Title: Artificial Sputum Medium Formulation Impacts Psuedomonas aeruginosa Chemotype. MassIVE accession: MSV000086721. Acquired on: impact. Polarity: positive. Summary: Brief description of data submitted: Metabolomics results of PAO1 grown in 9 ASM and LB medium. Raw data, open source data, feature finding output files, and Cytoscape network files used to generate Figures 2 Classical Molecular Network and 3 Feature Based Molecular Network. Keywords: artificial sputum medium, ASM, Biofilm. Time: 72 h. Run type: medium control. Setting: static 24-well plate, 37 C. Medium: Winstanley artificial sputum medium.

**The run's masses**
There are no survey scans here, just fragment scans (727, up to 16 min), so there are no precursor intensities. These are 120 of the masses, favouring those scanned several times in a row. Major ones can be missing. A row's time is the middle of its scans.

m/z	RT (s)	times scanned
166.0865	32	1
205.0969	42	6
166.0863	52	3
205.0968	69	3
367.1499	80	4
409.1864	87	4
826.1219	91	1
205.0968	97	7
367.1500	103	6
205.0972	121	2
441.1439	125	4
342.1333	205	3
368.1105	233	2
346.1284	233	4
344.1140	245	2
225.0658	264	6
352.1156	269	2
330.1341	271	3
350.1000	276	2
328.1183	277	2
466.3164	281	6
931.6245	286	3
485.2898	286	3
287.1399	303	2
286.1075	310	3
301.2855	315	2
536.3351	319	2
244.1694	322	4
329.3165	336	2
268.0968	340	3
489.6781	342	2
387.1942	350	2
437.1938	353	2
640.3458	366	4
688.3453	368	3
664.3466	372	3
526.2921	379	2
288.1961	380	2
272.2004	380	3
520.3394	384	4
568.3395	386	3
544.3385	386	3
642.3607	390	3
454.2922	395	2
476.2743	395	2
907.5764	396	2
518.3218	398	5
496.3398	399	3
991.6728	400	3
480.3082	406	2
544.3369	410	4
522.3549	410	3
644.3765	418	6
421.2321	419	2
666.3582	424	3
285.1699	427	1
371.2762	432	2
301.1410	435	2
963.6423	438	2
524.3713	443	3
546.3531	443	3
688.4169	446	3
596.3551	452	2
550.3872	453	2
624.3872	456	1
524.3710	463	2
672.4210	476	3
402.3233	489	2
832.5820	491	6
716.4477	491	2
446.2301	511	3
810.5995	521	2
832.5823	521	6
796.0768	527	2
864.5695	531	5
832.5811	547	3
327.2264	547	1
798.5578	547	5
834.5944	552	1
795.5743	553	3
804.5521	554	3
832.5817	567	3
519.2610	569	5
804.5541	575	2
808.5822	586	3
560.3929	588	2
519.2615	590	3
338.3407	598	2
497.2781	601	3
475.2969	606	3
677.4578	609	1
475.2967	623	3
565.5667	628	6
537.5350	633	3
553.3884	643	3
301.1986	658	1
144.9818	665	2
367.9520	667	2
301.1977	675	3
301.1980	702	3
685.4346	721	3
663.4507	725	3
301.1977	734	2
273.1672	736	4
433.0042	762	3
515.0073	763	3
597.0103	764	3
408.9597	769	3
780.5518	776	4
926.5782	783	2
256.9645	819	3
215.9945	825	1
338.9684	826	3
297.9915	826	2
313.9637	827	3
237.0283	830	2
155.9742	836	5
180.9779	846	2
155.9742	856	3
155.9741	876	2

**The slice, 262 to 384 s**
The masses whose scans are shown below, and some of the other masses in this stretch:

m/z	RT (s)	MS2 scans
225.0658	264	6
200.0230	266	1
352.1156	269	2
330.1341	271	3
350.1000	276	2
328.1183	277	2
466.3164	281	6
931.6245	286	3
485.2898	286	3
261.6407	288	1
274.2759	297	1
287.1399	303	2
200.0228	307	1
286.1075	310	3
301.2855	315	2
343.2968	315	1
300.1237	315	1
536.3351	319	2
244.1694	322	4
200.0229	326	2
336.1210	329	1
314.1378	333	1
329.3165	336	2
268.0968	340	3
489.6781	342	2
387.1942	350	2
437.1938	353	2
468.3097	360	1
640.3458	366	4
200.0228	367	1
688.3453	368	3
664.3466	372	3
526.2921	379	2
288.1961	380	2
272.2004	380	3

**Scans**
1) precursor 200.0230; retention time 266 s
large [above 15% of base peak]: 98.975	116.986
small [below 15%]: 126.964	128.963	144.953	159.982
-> Reads as inorganic or metal-containing ion. Estimated probability 0.80.

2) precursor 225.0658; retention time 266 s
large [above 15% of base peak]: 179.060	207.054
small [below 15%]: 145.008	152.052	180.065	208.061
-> C13H8N2O2, seen as [M+H]+; assigned to phenazine-1-carboxylic acid, O=C(O)c1cccc2nc3ccccc3nc12. Estimated probability 0.93. Class: Diazanaphthalenes. A better scan would help confirm this.
Structure candidates for C13H8N2O2 [M+H]+, most likely first:
  0.93 phenazine-1-carboxylic acid, O=C(O)c1cccc2nc3ccccc3nc12
  0.07 other
Peak formulas, by exact mass:
  207.054 = C13H7N2O+ (H2O lost)
  179.060 = C12H7N2+ (CH2O2 lost)

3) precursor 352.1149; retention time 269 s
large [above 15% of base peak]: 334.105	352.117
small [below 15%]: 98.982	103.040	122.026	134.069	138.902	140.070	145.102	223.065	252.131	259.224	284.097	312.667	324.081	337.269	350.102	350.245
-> Best ion formula, uncertain: C18H19NNaO5+. A better scan would help confirm this. Estimated probability 0.77.
Structure candidates for C18H19NO5 [M+Na]+, most likely first:
  0.17 4,5-dimethoxy-2-(3-phenylpropanoylamino)benzoic acid, COc1cc(NC(=O)CCc2ccccc2)c(C(=O)O)cc1OC
  0.83 other
Peak formulas, by exact mass:
  352.117 = precursor
  334.105 = C18H17NNaO4+ (H2O lost)
  140.070 = C7H10NO2+

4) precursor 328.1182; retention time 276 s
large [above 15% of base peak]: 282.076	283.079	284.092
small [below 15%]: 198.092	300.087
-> C18H18NO5+; most likely C18H17NO5 as [M+H]+. No structure assigned. Estimated probability 0.73.
Peak formulas, by exact mass:
  300.087 = C16H14NO5+ (C2H4 lost)
  284.092 = C16H14NO4+ (C2H4O lost)
  282.076 = C16H12NO4+ (C2H6O lost)
  198.092 = C13H12NO+ (C5H6O4 lost)

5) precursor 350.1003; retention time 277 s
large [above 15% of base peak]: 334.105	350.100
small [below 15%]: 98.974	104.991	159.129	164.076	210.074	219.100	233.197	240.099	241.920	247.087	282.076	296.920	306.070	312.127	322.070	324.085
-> Elutes with scan 4, and together they fit one molecule, C18H17NO5, as [M+H]+ there and [M+Na]+ here. So this ion is probably C18H17NNaO5+.

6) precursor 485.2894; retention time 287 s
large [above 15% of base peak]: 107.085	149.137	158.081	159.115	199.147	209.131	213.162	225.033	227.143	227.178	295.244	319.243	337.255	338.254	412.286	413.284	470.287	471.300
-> No annotation.

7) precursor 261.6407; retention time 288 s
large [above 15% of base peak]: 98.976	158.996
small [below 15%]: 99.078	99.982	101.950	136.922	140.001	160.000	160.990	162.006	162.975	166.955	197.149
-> Reads as inorganic or metal-containing ion. Estimated probability 0.80.

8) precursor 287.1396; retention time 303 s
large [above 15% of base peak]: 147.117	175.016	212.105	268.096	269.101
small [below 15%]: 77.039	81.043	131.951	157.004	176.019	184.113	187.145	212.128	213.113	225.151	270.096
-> Not annotated.

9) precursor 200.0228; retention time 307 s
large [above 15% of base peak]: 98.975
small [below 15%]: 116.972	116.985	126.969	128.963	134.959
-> Reads as inorganic or metal-containing ion. Estimated probability 0.80.

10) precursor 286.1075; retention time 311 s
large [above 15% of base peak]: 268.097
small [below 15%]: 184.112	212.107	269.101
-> Likely Coumarin 343, O=C(O)c1cc2cc3c4c(c2oc1=O)CCCN4CCC3 (C16H15NO4, [M+H]+). Estimated probability 0.82. Class: Coumarins and derivatives.
Structure candidates for C16H15NO4 [M+H]+, most likely first:
  0.82 Coumarin 343, O=C(O)c1cc2cc3c4c(c2oc1=O)CCCN4CCC3
  0.18 other
Peak formulas, by exact mass:
  268.097 = C16H14NO3+ (H2O lost)
  212.107 = C14H14NO+ (C2H2O3 lost)
  184.112 = C13H14N+ (C3H2O4 lost)

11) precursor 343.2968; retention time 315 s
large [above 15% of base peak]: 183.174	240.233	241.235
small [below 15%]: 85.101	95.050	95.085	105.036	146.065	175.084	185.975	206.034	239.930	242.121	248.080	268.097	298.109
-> Best ion formula, uncertain: C19H39N2O3+.

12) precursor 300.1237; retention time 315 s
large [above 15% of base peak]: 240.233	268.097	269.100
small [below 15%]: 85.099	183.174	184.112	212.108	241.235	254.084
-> Best ion formula, uncertain: C17H18NO4+. A better scan would help confirm this. Some main peaks are unassigned, so the spectrum may be mixed.

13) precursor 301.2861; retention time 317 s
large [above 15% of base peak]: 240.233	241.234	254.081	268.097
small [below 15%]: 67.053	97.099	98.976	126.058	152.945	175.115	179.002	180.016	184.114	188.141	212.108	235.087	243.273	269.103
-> Tentatively lauramidopropyl dimethylamine oxide, CCCCCCCCCCCC(=O)NCCC[N+](C)(C)[O-] or a related isomer (C17H36N2O2, [M+H]+). A better scan would help confirm this. Estimated probability 0.53.
Peak formulas, by exact mass:
  240.233 = C15H30NO+ (C2H7NO lost)
  67.053 = C5H7+

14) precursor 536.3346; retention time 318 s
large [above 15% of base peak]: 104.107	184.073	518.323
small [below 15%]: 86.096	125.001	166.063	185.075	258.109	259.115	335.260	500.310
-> C26H51NO8P+; most likely C26H50NO8P as [M+H]+. No structure assigned. Estimated probability 0.92. Class: Glycerophospholipids.
Peak formulas, by exact mass:
  518.323 = C26H49NO7P+ (H2O lost)
  500.310 = C26H47NO6P+ (2 H2O lost)
  258.109 = C8H21NO6P+
  184.073 = C5H15NO4P+
  166.063 = C5H13NO3P+
  104.107 = C5H14NO+
  86.096 = C5H12N+

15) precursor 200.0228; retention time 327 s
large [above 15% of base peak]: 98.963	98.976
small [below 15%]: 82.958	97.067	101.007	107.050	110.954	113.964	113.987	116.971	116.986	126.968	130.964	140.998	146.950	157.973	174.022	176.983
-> Reads as inorganic or metal-containing ion. Estimated probability 0.80.

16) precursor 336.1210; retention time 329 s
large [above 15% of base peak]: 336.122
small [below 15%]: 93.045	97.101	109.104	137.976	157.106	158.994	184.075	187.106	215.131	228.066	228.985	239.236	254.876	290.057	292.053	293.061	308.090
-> Best ion formula, uncertain: C18H19NNaO4+. A better scan would help confirm this.

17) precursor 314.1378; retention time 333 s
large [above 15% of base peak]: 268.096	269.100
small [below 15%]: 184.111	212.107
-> Likely Coumarin 314, CCOC(=O)c1cc2cc3c4c(c2oc1=O)CCCN4CCC3 (C18H19NO4, [M+H]+). Estimated probability 0.84. Class: Coumarins and derivatives.
Structure candidates for C18H19NO4 [M+H]+, most likely first:
  0.84 Coumarin 314, CCOC(=O)c1cc2cc3c4c(c2oc1=O)CCCN4CCC3
  0.16 other
Peak formulas, by exact mass:
  268.096 = C16H14NO3+ (C2H6O lost)
  212.107 = C14H14NO+ (C4H6O3 lost)
  184.111 = C13H14N+ (C5H6O4 lost)

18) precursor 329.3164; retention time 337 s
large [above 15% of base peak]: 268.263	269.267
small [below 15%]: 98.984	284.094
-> Tentatively N,N-dimethyl-3-(tetradecanoylamino)propan-1-amine oxide, CCCCCCCCCCCCCC(=O)NCCC[N+](C)(C)[O-] or a related isomer (C19H40N2O2, [M+H]+). Estimated probability 0.69.
Peak formulas, by exact mass:
  268.263 = C17H34NO+ (C2H7NO lost)

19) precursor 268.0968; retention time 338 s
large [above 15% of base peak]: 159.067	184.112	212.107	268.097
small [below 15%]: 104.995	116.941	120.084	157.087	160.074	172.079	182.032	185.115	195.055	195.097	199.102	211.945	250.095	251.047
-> C16H14NO3+; most likely C16H13NO3 as [M+H]+. No structure assigned. A better scan would help confirm this. Estimated probability 0.76.
Structure candidates, most likely first:
  0.09 Coumarin 343, O=C(O)c1cc2cc3c4c(c2oc1=O)CCCN4CCC3 as [M+H-H2O]+
  0.04 COc1cccc(-c2cc(=O)c3ccccc3o2)c1N as [M+H]+
  0.87 other
Peak formulas, by exact mass:
  268.097 = precursor
  212.107 = C14H14NO+ (C2O2 lost)
  184.112 = C13H14N+ (C3O3 lost)
  159.067 = C10H9NO+•

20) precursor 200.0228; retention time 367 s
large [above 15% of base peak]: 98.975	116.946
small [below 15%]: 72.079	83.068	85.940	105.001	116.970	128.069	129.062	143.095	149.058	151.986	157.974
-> Reads as inorganic or metal-containing ion. Estimated probability 0.80.

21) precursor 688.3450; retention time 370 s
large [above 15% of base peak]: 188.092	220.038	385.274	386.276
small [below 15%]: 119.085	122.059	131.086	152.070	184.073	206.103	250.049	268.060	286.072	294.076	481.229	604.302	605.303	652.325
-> Best ion formula, uncertain: C33H55NO12P+. Estimated probability 0.66.
Structure candidates for C33H54NO12P [M+H]+, most likely first:
  0.33 CCC=CCC=CCC=CCC=CCC=CCC=CCCC(=O)OC(CO)COP(=O)(O)OCCNCC1(O)OCC(O)C(O)C1O
  0.14 CCC=CCC=CCC=CCC=CCC=CCC=CCCC(=O)OCC(O)COP(=O)(O)OCCNCC1(O)OCC(O)C(O)C1O
  0.53 other
Peak formulas, by exact mass:
  652.325 = C33H51NO10P+ (2 H2O lost)
  604.302 = C32H47NO8P+
  385.274 = C25H37O3+
  294.076 = C17H12NO4+
  286.072 = C15H12NO5+
  268.060 = C15H10NO4+
  250.049 = C15H8NO3+
  206.103 = C8H16NO5+
  188.092 = C8H14NO4+
  184.073 = C5H15NO4P+
  152.070 = C8H10NO2+
  131.086 = C10H11+
  122.059 = C7H8NO+
  119.085 = C9H11+

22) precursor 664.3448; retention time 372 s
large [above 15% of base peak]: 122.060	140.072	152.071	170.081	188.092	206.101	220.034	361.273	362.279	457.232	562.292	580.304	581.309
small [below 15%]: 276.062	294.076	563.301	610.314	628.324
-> C31H55NO12P+; most likely C31H54NO12P as [M+H]+. No structure assigned. Estimated probability 0.80.
Structure candidates for C31H54NO12P [M+H]+, most likely first:
  0.13 CCCCCC=CCC=CCC=CCC=CCCCC(=O)OC(CO)COP(=O)(O)OCCNCC1(O)OCC(O)C(O)C1O (in silico)
  0.06 CCCCCC=CCC=CCC=CCC=CCCCC(=O)OCC(O)COP(=O)(O)OCCNCC1(O)OCC(O)C(O)C1O (in silico)
  0.81 other
Peak formulas, by exact mass:
  628.324 = C31H51NO10P+ (2 H2O lost)
  610.314 = C31H49NO9P+ (3 H2O lost)
  580.304 = C30H47NO8P+
  563.301 = C30H46NO7P+•
  562.292 = C30H45NO7P+
  457.232 = C23H38O7P+
  362.279 = C19H41NO3P+
  361.273 = C23H37O3+
  294.076 = C17H12NO4+
  276.062 = C10H15NO6P+
  206.101 = C8H16NO5+
  188.092 = C8H14NO4+
  170.081 = C8H12NO3+
  152.071 = C8H10NO2+
  122.060 = C7H8NO+

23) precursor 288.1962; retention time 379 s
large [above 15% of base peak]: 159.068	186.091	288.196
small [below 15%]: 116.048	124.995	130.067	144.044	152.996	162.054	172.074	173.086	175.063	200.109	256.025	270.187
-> Best ion formula, uncertain: C18H26NO2+. A better scan would help confirm this. Estimated probability 0.86.
Peak formulas, by exact mass:
  288.196 = precursor
  186.091 = C12H12NO+ (C6H14O lost)
  172.074 = C11H10NO+ (C7H16O lost)
  162.054 = C9H8NO2+ (C9H18 lost)
  159.068 = C10H9NO+•
  144.044 = C9H6NO+ (C9H20O lost)

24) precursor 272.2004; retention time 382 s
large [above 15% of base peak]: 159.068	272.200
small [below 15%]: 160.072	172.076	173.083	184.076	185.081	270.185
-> [M+H]+ of C18H25NO; best candidate, uncertain: 2-Nonylquinolin-4(1h)-One, CCCCCCCCCc1cc(=O)c2ccccc2[nH]1. Estimated probability 0.65.
Structure candidates for C18H25NO [M+H]+, most likely first:
  0.65 2-Nonylquinolin-4(1h)-One, CCCCCCCCCc1cc(=O)c2ccccc2[nH]1
  0.04 3-methyl-2-octyl-1H-quinolin-4-one, CCCCCCCCc1[nH]c2ccccc2c(=O)c1C
  0.31 other
Peak formulas, by exact mass:
  272.200 = precursor
  172.076 = C11H10NO+ (C7H16 lost)
  159.068 = C10H9NO+•

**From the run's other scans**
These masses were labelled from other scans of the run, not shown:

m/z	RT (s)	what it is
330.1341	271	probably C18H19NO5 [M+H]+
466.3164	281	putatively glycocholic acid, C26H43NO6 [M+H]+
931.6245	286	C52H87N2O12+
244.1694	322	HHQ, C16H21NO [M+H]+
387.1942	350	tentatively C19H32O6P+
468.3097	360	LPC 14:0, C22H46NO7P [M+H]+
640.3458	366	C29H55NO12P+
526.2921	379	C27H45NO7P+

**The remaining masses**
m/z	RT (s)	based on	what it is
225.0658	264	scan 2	likely phenazine-1-carboxylic acid, C13H8N2O2 [M+H]+
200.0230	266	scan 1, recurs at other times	probably an inorganic or metal-containing ion (perhaps background, or a peak's tail)
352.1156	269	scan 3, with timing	probably [M+Na]+ of the molecule that gives 330.1341 (C18H19NO5)
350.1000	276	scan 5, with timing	probably [M+Na]+ of the molecule that gives 328.1183 (C18H17NO5)
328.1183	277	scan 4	probably C18H17NO5 [M+H]+
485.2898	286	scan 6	no label
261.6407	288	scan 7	probably an inorganic or metal-containing ion
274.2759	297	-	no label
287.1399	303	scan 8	no label
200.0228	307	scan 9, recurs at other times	probably an inorganic or metal-containing ion (perhaps background, or a peak's tail)
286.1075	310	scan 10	likely Coumarin 343, C16H15NO4 [M+H]+, usually a lab contaminant
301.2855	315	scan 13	tentatively lauramidopropyl dimethylamine oxide or an isomer, C17H36N2O2 [M+H]+, usually a lab contaminant
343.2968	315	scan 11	tentatively C19H39N2O3+
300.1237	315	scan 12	tentatively C17H18NO4+ (the spectrum may be mixed)
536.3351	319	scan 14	probably C26H50NO8P [M+H]+
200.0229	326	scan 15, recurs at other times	probably an inorganic or metal-containing ion (perhaps background, or a peak's tail)
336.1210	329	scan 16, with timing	probably [M+Na]+ of the molecule that gives 314.1378 (likely Coumarin 314), usually a lab contaminant
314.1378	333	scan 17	likely Coumarin 314, C18H19NO4 [M+H]+, usually a lab contaminant
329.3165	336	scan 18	tentatively N,N-dimethyl-3-(tetradecanoylamino)propan-1-amine oxide or an isomer, C19H40N2O2 [M+H]+, usually a lab contaminant
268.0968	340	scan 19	probably C16H13NO3 [M+H]+
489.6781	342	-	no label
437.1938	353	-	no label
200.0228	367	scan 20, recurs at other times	probably an inorganic or metal-containing ion (perhaps background, or a peak's tail)
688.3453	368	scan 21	tentatively C33H55NO12P+
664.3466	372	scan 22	probably C31H54NO12P [M+H]+
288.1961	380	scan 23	tentatively C18H26NO2+
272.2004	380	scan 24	tentatively 2-Nonylquinolin-4(1h)-One, C18H25NO [M+H]+

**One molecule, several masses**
- At 271 s, 2 masses probably come from one molecule, C18H19NO5: 330.1341 [M+H]+ and 352.1156 [M+Na]+.
- At 277 s, 2 masses probably come from one molecule, C18H17NO5: 328.1183 [M+H]+ and 350.1000 [M+Na]+.
- At 333 s, 2 masses probably come from one molecule, likely Coumarin 314 (C18H19NO4), usually a lab contaminant: 314.1378 [M+H]+ and 336.1210 [M+Na]+.